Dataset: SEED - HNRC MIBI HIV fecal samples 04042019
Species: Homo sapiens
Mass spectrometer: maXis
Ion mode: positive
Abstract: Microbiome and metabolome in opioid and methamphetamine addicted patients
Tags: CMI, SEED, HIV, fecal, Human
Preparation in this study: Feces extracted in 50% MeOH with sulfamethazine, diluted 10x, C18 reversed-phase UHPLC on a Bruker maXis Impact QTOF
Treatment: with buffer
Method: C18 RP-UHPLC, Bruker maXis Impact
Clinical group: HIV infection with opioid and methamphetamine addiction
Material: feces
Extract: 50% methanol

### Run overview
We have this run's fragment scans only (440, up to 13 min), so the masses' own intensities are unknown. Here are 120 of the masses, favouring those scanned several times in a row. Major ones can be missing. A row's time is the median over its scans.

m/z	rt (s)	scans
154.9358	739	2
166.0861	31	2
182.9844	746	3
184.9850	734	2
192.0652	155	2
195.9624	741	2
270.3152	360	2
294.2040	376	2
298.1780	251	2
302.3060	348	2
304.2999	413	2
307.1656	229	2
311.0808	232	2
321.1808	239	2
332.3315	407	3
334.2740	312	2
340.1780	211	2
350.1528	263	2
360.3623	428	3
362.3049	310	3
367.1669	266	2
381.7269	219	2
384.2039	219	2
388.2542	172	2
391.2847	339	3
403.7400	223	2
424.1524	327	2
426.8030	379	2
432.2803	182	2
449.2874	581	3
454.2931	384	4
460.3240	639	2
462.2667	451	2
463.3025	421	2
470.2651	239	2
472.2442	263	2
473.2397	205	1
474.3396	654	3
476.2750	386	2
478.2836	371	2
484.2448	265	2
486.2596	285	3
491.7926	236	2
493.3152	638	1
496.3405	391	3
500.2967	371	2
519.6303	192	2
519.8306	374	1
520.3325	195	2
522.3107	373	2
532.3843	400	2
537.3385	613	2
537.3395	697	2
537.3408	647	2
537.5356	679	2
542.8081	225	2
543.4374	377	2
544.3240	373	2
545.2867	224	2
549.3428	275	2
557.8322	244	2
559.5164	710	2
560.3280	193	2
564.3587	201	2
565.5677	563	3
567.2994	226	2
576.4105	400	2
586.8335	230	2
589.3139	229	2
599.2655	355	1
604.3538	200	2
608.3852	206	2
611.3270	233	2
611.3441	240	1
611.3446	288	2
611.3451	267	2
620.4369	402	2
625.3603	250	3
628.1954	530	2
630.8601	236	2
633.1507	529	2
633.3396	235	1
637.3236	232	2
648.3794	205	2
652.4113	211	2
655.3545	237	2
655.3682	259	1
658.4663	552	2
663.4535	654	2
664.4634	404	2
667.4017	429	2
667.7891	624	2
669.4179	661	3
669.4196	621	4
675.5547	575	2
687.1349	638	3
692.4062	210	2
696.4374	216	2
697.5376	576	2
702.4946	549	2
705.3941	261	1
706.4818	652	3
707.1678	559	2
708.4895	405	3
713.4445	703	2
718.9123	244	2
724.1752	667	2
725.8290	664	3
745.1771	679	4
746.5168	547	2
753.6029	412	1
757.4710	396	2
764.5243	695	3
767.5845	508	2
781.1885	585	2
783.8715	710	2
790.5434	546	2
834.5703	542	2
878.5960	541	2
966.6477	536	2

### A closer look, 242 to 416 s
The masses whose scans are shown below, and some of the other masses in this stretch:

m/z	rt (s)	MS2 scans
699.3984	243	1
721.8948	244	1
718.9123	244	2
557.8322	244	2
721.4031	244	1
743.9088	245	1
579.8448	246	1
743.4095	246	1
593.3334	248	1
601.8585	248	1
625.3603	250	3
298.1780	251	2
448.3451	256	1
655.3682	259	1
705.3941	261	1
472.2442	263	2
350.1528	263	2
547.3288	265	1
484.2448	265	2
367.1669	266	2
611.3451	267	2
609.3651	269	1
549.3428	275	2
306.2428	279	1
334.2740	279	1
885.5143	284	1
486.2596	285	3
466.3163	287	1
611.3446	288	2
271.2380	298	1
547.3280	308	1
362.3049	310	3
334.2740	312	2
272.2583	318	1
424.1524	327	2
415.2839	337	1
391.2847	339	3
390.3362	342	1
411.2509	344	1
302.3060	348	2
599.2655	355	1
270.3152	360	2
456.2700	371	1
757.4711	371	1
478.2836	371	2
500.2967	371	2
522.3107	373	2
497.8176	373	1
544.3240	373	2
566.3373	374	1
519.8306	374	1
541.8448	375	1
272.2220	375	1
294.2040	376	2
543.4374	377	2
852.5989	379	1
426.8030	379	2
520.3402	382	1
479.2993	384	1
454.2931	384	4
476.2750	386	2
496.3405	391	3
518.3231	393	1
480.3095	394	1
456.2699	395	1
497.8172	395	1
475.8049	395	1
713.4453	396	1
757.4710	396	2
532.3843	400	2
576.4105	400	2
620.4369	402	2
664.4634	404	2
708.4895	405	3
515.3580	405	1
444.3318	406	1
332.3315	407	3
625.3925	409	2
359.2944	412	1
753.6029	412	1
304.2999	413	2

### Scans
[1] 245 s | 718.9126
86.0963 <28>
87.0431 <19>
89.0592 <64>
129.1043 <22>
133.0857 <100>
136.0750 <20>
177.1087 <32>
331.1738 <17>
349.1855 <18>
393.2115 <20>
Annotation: Low-mass fragments fit 133.0857 C6H13O3+, 89.0592 C4H9O2+, 86.0963 C5H12N+.

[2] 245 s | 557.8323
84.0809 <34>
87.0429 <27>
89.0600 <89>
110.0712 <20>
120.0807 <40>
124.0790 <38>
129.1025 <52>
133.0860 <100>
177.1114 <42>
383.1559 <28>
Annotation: Low-mass fragments fit 133.0860 C6H13O3+, 129.1025 C6H13N2O+, 120.0807 C8H10N+, 110.0712 C5H8N3+, 89.0600 C4H9O2+, 84.0809 C5H10N+.

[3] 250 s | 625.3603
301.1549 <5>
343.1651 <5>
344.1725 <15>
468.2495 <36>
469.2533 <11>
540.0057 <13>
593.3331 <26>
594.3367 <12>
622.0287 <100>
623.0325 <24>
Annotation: The ion is C34H49N4O7+. A better scan would help confirm this. Much of the strong signal is not assigned to this ion.

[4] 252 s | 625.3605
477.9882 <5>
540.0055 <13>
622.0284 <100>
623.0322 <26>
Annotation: The ion is C34H49N4O7+. A better scan would help confirm this. Much of the strong signal is not assigned to this ion.

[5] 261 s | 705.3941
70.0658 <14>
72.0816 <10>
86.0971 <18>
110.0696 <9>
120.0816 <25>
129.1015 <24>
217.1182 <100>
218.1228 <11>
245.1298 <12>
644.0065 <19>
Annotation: Low-mass fragments fit 86.0971 C5H12N+, 70.0658 C4H8N+.

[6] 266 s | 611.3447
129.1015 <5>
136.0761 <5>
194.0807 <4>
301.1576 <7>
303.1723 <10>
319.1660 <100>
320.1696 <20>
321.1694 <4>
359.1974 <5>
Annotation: Likely formula C33H46N4O7 ([M+H]+, ion C33H47N4O7+). A better scan would help confirm this.
Assigned peaks: 359.1974 C20H27N2O4+; 319.1660 C17H23N2O4+; 303.1723 C20H21N3+•; 301.1576 C22H21O+; 194.0807 C10H12NO3+; 136.0761 C8H10NO+; 129.1015 C6H13N2O+

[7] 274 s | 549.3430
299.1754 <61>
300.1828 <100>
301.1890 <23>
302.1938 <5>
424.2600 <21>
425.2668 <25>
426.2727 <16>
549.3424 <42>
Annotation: Likely formula C32H44N4O4 ([M+H]+, ion C32H45N4O4+). A better scan would help confirm this.
Assigned peaks: 549.3424 precursor; 426.2727 C25H36N3O3+ (C7H9NO lost); 424.2600 C25H34N3O3+ (C7H11NO lost); 300.1828 C18H24N2O2+•; 299.1754 C18H23N2O2+

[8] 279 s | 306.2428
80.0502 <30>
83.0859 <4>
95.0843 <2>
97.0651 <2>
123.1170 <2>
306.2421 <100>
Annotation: The ion is C19H32NO2+.
Assigned peaks: 306.2421 precursor; 123.1170 C9H15+ (C10H17NO2 lost); 97.0651 C6H9O+; 83.0859 C6H11+; 80.0502 C5H6N+

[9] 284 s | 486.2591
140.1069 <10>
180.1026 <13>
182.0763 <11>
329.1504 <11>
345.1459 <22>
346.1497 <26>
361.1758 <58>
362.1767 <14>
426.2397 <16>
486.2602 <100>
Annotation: Likely formula C26H35N3O6 ([M+H]+, ion C26H36N3O6+).
Assigned peaks: 486.2602 precursor; 361.1758 C19H25N2O5+ (C7H11NO lost); 345.1459 C18H21N2O5+ (C8H15NO lost); 329.1504 C18H21N2O4+ (C8H15NO2 lost); 182.0763 C4H12N3O5+; 180.1026 C10H14NO2+; 140.1069 C8H14NO+

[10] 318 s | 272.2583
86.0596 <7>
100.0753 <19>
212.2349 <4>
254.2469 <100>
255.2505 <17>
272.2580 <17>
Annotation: Likely formula C16H33NO2 ([M+H]+, ion C16H34NO2+).
Chance of each structure for C16H33NO2 [M+H]+: CCCCCCCCCCCCN1CCOC(O)C1 (in silico), p=0.11; something else, p=0.89
Assigned peaks: 272.2580 precursor; 254.2469 C16H32NO+ (H2O lost); 100.0753 C5H10NO+ (C11H24O lost); 86.0596 C4H8NO+ (C12H26O lost)

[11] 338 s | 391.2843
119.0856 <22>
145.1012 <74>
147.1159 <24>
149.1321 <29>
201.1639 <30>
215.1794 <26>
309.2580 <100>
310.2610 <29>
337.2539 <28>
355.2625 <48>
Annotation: Putatively 12-Ketolithocholic acid (C24H38O4, [M+H]+): CC(CCC(=O)O)C1CCC2C3CCC4CC(O)CCC4(C)C3CC(=O)C12C.
Assigned peaks: 355.2625 C24H35O2+ (2 H2O lost); 337.2539 C24H33O+ (3 H2O lost); 309.2580 C23H33+; 215.1794 C16H23+ (C8H16O4 lost); 201.1639 C15H21+ (C9H18O4 lost); 149.1321 C11H17+; 147.1159 C11H15+; 145.1012 C11H13+; 119.0856 C9H11+

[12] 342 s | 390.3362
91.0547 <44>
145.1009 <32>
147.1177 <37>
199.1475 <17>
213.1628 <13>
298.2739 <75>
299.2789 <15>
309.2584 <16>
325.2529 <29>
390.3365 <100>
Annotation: Tentative composition C25H44NO2+.
Assigned peaks: 390.3365 precursor; 309.2584 C23H33+; 298.2739 C18H36NO2+ (C7H8 lost); 213.1628 C16H21+; 199.1475 C15H19+; 147.1177 C11H15+; 145.1009 C11H13+; 91.0547 C7H7+

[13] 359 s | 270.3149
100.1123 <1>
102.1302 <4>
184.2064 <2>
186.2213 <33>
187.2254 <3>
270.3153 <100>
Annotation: The ion is C18H40N+.
Assigned peaks: 270.3153 precursor; 186.2213 C12H28N+ (C6H12 lost); 184.2064 C12H26N+ (C6H14 lost); 100.1123 C6H14N+ (C12H26 lost)

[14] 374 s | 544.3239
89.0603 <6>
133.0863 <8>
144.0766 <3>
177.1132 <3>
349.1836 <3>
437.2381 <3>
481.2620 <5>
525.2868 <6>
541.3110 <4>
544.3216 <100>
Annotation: Low-mass fragments fit 144.0766 C5H10N3O2+, 133.0863 C6H13O3+, 89.0603 C4H9O2+.

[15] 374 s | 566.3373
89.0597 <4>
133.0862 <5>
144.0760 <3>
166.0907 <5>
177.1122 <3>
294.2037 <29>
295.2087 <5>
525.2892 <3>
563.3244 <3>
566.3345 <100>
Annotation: Low-mass fragments fit 144.0760 C5H10N3O2+, 133.0862 C6H13O3+, 89.0597 C4H9O2+.

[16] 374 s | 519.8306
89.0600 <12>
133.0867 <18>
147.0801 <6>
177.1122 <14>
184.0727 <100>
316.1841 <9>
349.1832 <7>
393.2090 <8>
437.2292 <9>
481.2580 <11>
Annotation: Low-mass fragments fit 89.0600 C4H9O2+.

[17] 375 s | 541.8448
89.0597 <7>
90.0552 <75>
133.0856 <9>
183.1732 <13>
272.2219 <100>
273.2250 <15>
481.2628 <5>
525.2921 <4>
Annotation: Low-mass fragments fit 90.0552 C3H8NO2+, 89.0597 C4H9O2+.

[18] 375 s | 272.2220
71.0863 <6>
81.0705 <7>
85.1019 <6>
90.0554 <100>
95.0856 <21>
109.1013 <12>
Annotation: Level 2: C15H29NO3 | [M+H]+ | CCCCCCCCCCCC(=O)NC(C)C(=O)O Could also be N-Dodecanoyl-N-methylglycine.
Assigned peaks: 109.1013 C8H13+ (C7H17NO3 lost); 95.0856 C7H11+ (C8H19NO3 lost); 90.0554 C3H8NO2+ (C12H22O lost); 85.1019 C6H13+ (C9H17NO3 lost); 81.0705 C6H9+ (C9H21NO3 lost)

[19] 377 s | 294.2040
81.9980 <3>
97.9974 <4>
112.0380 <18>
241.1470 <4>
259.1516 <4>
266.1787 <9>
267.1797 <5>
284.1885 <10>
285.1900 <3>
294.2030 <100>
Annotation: Comes out with scan 18, and the two masses fit one molecule, C15H29NO3, as [M+H]+ there and [M+Na]+ here. So this ion is probably C15H29NNaO3+.

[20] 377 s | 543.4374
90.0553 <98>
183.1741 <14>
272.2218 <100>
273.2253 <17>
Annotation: Appears at about the same time as scan 18, and together they fit one molecule, C15H29NO3, as [M+H]+ there and [2M+H]+ here. That would make the ion C30H59N2O6+.
Assigned peaks: 272.2218 C15H30NO3+; 183.1741 C12H23O+; 90.0553 C3H8NO2+

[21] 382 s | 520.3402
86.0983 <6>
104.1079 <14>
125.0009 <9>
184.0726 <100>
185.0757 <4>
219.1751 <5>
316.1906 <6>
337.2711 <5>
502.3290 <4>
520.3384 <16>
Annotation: Fragments are those of a lysophosphatidylcholine. Mass fits LPC 18:2, C26H50NO7P, as [M+H]+.
Assigned peaks: 520.3384 precursor; 502.3290 C26H49NO6P+ (H2O lost); 219.1751 C15H23O+; 184.0726 C5H15NO4P+

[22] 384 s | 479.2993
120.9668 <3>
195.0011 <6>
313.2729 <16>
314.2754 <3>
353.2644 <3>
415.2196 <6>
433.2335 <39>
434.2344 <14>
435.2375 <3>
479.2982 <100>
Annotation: Tentative composition C25H44NaO7+. This ion alone may not settle the call.

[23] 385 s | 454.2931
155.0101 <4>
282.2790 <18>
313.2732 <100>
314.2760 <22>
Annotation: Lipid: LPE 16:0 (C21H44NO7P, [M+H]+). Branching and the place of the chain on the backbone are not determined.
Assigned peaks: 313.2732 C19H37O3+ (C2H8NO4P lost); 282.2790 C18H36NO+ (C3H9O6P lost); 155.0101 C3H8O5P+

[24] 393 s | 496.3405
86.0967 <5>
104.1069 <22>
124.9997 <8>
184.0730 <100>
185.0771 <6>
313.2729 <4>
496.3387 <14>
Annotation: [M+H]+ of LPC 16:0, C24H50NO7P (rule-based lipid annotation). The spectrum gives chain length, not branching or attachment site.
Assigned peaks: 496.3387 precursor; 313.2729 C19H37O3+ (C5H14NO4P lost); 184.0730 C5H15NO4P+; 124.9997 C2H6O4P+; 104.1069 C5H14NO+; 86.0967 C5H12N+

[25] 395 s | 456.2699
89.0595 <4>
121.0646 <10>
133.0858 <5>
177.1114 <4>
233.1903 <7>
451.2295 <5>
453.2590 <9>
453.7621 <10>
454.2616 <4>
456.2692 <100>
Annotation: Low-mass fragments fit 133.0858 C6H13O3+, 121.0646 C8H9O+, 89.0595 C4H9O2+.

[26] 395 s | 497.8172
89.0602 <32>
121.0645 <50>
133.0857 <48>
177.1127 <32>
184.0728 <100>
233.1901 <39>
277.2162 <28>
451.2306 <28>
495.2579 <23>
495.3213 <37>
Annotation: Low-mass fragments fit 133.0857 C6H13O3+, 89.0602 C4H9O2+.

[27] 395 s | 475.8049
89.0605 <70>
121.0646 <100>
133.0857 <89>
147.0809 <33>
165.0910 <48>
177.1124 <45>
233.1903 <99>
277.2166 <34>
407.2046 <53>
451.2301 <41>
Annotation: Low-mass fragments fit 133.0857 C6H13O3+, 121.0646 C8H9O+.

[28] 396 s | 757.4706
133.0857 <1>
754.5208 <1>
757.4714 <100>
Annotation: The ion is C38H70NaO13+. This ion alone may not settle the call.

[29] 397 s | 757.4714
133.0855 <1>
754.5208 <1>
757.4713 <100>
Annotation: The ion is C38H70NaO13+. This ion alone may not settle the call.

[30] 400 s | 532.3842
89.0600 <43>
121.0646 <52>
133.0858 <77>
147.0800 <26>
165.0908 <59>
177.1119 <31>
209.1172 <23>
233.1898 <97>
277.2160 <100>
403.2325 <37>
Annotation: Likely CC(C)(C)CC(C)(C)c1ccc(OCCOCCOCCOCCOCCOCCOCCO)cc1 (C28H50O8, [M+NH4]+). Class: Benzene and substituted derivatives.
Chance of each structure for C28H50O8 [M+NH4]+: CC(C)(C)CC(C)(C)c1ccc(OCCOCCOCCOCCOCCOCCOCCO)cc1, p=0.76; something else, p=0.24
Assigned peaks: 403.2325 C20H35O8+ (C8H19N lost); 277.2160 C18H29O2+; 233.1898 C16H25O+; 209.1172 C12H17O3+; 165.0908 C10H13O2+; 147.0800 C10H11O+; 121.0646 C8H9O+

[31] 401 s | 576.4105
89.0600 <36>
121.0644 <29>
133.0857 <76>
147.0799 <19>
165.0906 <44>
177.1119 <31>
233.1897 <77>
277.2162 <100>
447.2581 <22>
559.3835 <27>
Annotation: [M+NH4]+ of C30H54O9; best candidate, uncertain: Anapoe-X-114, CC(C)(C)CC(C)(C)c1ccc(OCCOCCOCCOCCOCCOCCOCCOCCO)cc1.
Chance of each structure for C30H54O9 [M+NH4]+: Anapoe-X-114, CC(C)(C)CC(C)(C)c1ccc(OCCOCCOCCOCCOCCOCCOCCOCCO)cc1, p=0.59; something else, p=0.41
Assigned peaks: 559.3835 C30H55O9+ (NH3 lost); 447.2581 C22H39O9+ (C8H19N lost); 277.2162 C18H29O2+; 233.1897 C16H25O+; 177.1119 C8H17O4+; 165.0906 C10H13O2+; 147.0799 C10H11O+; 133.0857 C6H13O3+; 121.0644 C8H9O+; 89.0600 C4H9O2+

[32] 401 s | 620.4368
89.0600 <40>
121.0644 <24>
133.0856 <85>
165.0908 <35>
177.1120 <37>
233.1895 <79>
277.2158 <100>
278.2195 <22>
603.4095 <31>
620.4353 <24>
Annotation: Likely formula C32H58O10 ([M+NH4]+, ion C32H62NO10+).
Chance of each structure for C32H58O10 [M+NH4]+: Igepal CA, CC(C)(C)CC(C)(C)c1ccc(OCCOCCOCCOCCOCCOCCOCCOCCOCCO)cc1, p=0.44; CCCCCCCCc1ccc(OCCOCCOCCOCCOCCOCCOCCOCCOCCO)cc1, p=0.14; something else, p=0.42
Assigned peaks: 620.4353 precursor; 603.4095 C32H59O10+ (NH3 lost); 277.2158 C18H29O2+; 233.1895 C16H25O+; 177.1120 C8H17O4+; 165.0908 C10H13O2+; 133.0856 C6H13O3+; 121.0644 C8H9O+; 89.0600 C4H9O2+

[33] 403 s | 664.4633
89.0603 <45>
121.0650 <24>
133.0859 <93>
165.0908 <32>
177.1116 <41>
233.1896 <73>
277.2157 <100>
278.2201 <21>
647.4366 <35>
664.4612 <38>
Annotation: Tentatively Oxtoxynol-10, CC(C)(C)CC(C)(C)c1ccc(OCCOCCOCCOCCOCCOCCOCCOCCOCCOCCO)cc1 or a related isomer (C34H62O11, [M+NH4]+).
Chance of each structure for C34H62O11 [M+NH4]+: Oxtoxynol-10, CC(C)(C)CC(C)(C)c1ccc(OCCOCCOCCOCCOCCOCCOCCOCCOCCOCCO)cc1, p=0.42; CCCCCCCCc1ccc(OCCOCCOCCOCCOCCOCCOCCOCCOCCOCCO)cc1, p=0.10; CCCCCC(C)(C)c1ccc(OCCOCCOCCOCCOCCOCCOCCOCCOCCOCCO)cc1, p=0.04; something else, p=0.44
Assigned peaks: 664.4612 precursor; 647.4366 C34H63O11+ (NH3 lost); 277.2157 C18H29O2+; 233.1896 C16H25O+; 177.1116 C8H17O4+; 165.0908 C10H13O2+; 133.0859 C6H13O3+; 121.0650 C8H9O+; 89.0603 C4H9O2+

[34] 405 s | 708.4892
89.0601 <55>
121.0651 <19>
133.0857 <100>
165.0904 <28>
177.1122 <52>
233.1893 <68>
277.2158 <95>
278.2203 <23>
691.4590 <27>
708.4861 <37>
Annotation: [M+NH4]+ of C36H66O12; best candidate, uncertain: Octoxynol-11, CC(C)(C)CC(C)(C)c1ccc(OCCOCCOCCOCCOCCOCCOCCOCCOCCOCCOCCO)cc1.
Chance of each structure for C36H66O12 [M+NH4]+: Octoxynol-11, CC(C)(C)CC(C)(C)c1ccc(OCCOCCOCCOCCOCCOCCOCCOCCOCCOCCOCCO)cc1, p=0.56; CCCCCCCCc1ccc(OCCOCCOCCOCCOCCOCCOCCOCCOCCOCCOCCO)cc1, p=0.08; something else, p=0.36
Assigned peaks: 708.4861 precursor; 691.4590 C36H67O12+ (NH3 lost); 277.2158 C18H29O2+; 233.1893 C16H25O+; 177.1122 C8H17O4+; 165.0904 C10H13O2+; 133.0857 C6H13O3+; 121.0651 C8H9O+; 89.0601 C4H9O2+

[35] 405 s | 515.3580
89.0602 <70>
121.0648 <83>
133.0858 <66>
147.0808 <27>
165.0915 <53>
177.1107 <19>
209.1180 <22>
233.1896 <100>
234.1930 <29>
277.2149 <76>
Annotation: Elutes with scan 30, and the two masses fit one molecule, C28H50O8, as [M+NH4]+ there and [M+H]+ here. [M+H]+ of C28H50O8; best candidate, uncertain: CC(C)(C)CC(C)(C)c1ccc(OCCOCCOCCOCCOCCOCCOCCO)cc1. Class: Benzene and substituted derivatives.
Chance of each structure for C28H50O8 [M+H]+: CC(C)(C)CC(C)(C)c1ccc(OCCOCCOCCOCCOCCOCCOCCO)cc1, p=0.64; CCCCCCCCc1ccc(OCCOCCOCCOCCOCCOCCOCCO)cc1, p=0.03; something else, p=0.33
Assigned peaks: 277.2149 C18H29O2+; 233.1896 C16H25O+; 209.1180 C12H17O3+; 165.0915 C10H13O2+; 147.0808 C10H11O+; 121.0648 C8H9O+

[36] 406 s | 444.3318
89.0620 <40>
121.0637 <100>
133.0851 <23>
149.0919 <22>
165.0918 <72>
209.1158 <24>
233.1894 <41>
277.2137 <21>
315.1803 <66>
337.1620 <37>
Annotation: Likely CC(C)(C)CC(C)(C)c1ccc(OCCOCCOCCOCCOCCO)cc1 (C24H42O6, [M+NH4]+). Class: Benzene and substituted derivatives. A better scan would help confirm this.
Chance of each structure for C24H42O6 [M+NH4]+: CC(C)(C)CC(C)(C)c1ccc(OCCOCCOCCOCCOCCO)cc1, p=0.72; something else, p=0.28
Assigned peaks: 315.1803 C16H27O6+ (C8H19N lost); 233.1894 C16H25O+; 165.0918 C10H13O2+; 121.0637 C8H9O+

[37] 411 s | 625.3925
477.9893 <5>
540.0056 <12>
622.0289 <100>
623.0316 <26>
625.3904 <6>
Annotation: The ion is C32H58NaO10+. This ion alone may not settle the call. Much of the strong signal is not assigned to this ion.

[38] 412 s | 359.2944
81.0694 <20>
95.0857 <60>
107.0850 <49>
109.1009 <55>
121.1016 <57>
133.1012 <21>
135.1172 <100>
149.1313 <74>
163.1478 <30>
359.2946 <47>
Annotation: The ion is C24H39O2+. Class: Steroids and steroid derivatives.
Assigned peaks: 359.2946 precursor; 163.1478 C12H19+ (C12H20O2 lost); 135.1172 C10H15+; 133.1012 C10H13+; 121.1016 C9H13+; 109.1009 C8H13+; 107.0850 C8H11+; 95.0857 C7H11+; 81.0694 C6H9+

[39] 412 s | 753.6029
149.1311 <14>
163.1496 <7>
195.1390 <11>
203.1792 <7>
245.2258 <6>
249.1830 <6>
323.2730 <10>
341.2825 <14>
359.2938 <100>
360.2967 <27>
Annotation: The ion is C48H81O6+.
Assigned peaks: 359.2938 C24H39O2+; 341.2825 C24H37O+; 323.2730 C24H35+; 245.2258 C18H29+; 203.1792 C15H23+

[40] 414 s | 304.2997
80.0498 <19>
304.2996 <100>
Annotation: Cetylpyridinium, CCCCCCCCCCCCCCCC[n+]1ccccc1 or a close isomer (C21H38N, [M]+).
Assigned peaks: 304.2996 precursor; 80.0498 C5H6N+

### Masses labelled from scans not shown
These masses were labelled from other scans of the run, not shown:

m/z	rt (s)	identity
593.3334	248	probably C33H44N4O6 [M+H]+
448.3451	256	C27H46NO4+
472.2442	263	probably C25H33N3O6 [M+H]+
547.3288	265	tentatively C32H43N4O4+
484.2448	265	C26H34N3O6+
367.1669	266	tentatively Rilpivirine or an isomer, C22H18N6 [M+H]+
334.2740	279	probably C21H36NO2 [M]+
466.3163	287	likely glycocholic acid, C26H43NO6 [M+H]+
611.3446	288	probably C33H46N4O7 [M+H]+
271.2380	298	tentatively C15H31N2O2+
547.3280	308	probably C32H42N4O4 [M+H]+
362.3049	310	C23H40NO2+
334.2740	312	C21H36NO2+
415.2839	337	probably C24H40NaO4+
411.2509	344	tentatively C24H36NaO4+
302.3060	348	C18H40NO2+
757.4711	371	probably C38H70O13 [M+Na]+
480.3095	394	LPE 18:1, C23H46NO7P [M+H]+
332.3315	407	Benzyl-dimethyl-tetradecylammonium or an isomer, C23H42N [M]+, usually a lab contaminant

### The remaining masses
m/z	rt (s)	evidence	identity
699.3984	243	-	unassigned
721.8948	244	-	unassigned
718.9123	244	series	probably an ethoxylated polymer, one of a series 44.026 Da apart in neutral mass
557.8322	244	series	probably an ethoxylated polymer, one of a series 44.026 Da apart in neutral mass
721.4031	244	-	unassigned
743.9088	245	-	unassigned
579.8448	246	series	probably an ethoxylated polymer, one of a series 44.026 Da apart in neutral mass
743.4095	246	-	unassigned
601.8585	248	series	probably an ethoxylated polymer, one of a series 44.026 Da apart in neutral mass
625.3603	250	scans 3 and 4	probably C34H49N4O7+ (the spectrum may be mixed)
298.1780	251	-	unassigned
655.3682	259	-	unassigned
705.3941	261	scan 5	unassigned
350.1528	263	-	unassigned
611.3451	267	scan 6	probably C33H46N4O7 [M+H]+
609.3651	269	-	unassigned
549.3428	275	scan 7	probably C32H44N4O4 [M+H]+
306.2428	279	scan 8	C19H32NO2+
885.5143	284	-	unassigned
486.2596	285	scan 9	probably C26H35N3O6 [M+H]+
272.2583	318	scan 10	probably C16H33NO2 [M+H]+
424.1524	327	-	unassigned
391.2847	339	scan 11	putatively 12-Ketolithocholic acid, C24H38O4 [M+H]+
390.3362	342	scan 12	tentatively C25H44NO2+
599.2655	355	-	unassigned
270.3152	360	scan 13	C18H40N+
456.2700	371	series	probably an ethoxylated polymer, one of a series 44.026 Da apart in neutral mass
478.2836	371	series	probably an ethoxylated polymer, one of a series 44.026 Da apart in neutral mass
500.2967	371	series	probably an ethoxylated polymer, one of a series 44.026 Da apart in neutral mass
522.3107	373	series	probably an ethoxylated polymer, one of a series 44.026 Da apart in neutral mass
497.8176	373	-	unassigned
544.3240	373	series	probably an ethoxylated polymer, one of a series 44.026 Da apart in neutral mass
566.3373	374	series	probably an ethoxylated polymer, one of a series 44.026 Da apart in neutral mass
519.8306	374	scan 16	unassigned
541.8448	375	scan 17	unassigned
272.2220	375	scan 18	putatively CCCCCCCCCCCC(=O)NC(C)C(=O)O or an isomer, C15H29NO3 [M+H]+
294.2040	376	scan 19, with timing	probably [M+Na]+ of the molecule that gives 272.2220 (putatively CCCCCCCCCCCC(=O)NC(C)C(=O)O or an isomer)
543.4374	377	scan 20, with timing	probably [2M+H]+ of the molecule that gives 272.2220 (putatively CCCCCCCCCCCC(=O)NC(C)C(=O)O or an isomer)
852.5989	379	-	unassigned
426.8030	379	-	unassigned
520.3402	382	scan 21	LPC 18:2, C26H50NO7P [M+H]+
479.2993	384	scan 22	tentatively C25H44NaO7+
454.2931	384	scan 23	LPE 16:0, C21H44NO7P [M+H]+
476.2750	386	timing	probably [M+Na]+ of the molecule that gives 454.2931 (LPE 16:0)
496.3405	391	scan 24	LPC 16:0, C24H50NO7P [M+H]+
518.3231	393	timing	probably [M+Na]+ of the molecule that gives 496.3405 (LPC 16:0)
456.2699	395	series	probably an ethoxylated polymer, one of a series 44.026 Da apart in neutral mass
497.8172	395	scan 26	unassigned
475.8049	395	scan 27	unassigned
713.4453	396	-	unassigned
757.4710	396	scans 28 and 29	probably C38H70NaO13+
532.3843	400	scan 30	likely CC(C)(C)CC(C)(C)c1ccc(OCCOCCOCCOCCOCCOCCOCCO)cc1, C28H50O8 [M+NH4]+, usually a lab contaminant
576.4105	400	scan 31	tentatively Anapoe-X-114, C30H54O9 [M+NH4]+, usually a lab contaminant
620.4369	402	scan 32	probably C32H58O10 [M+NH4]+, in a PEG-type series, so probably a contaminant
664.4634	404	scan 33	tentatively Oxtoxynol-10 or an isomer, C34H62O11 [M+NH4]+, usually a lab contaminant
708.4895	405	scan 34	tentatively Octoxynol-11, C36H66O12 [M+NH4]+, usually a lab contaminant
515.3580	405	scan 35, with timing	probably [M+H]+ of the molecule that gives 532.3843 (C28H50O8), usually a lab contaminant
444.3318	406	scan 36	likely CC(C)(C)CC(C)(C)c1ccc(OCCOCCOCCOCCOCCO)cc1, C24H42O6 [M+NH4]+, usually a lab contaminant
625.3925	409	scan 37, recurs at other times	probably C32H58NaO10+ (the spectrum may be mixed) (perhaps background, or a peak's tail)
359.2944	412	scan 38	C24H39O2+
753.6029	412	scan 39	C48H81O6+
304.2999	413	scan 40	Cetylpyridinium or an isomer, C21H38N [M]+, usually a lab contaminant

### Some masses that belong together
- At 375 s, 3 masses probably come from one molecule, putatively CCCCCCCCCCCC(=O)NC(C)C(=O)O or an isomer (C15H29NO3): 272.2220 [M+H]+, 294.2040 [M+Na]+ and 543.4374 [2M+H]+.
- At 384 s, 2 masses probably come from one molecule, LPE 16:0 (C21H44NO7P): 454.2931 [M+H]+ and 476.2750 [M+Na]+.
- At 391 s, 2 masses probably come from one molecule, LPC 16:0 (C24H50NO7P): 496.3405 [M+H]+ and 518.3231 [M+Na]+.
- At 400 s, 2 masses probably come from one molecule, likely CC(C)(C)CC(C)(C)c1ccc(OCCOCCOCCOCCOCCOCCOCCO)cc1 (C28H50O8), usually a lab contaminant: 532.3843 [M+NH4]+ and 515.3580 [M+H]+.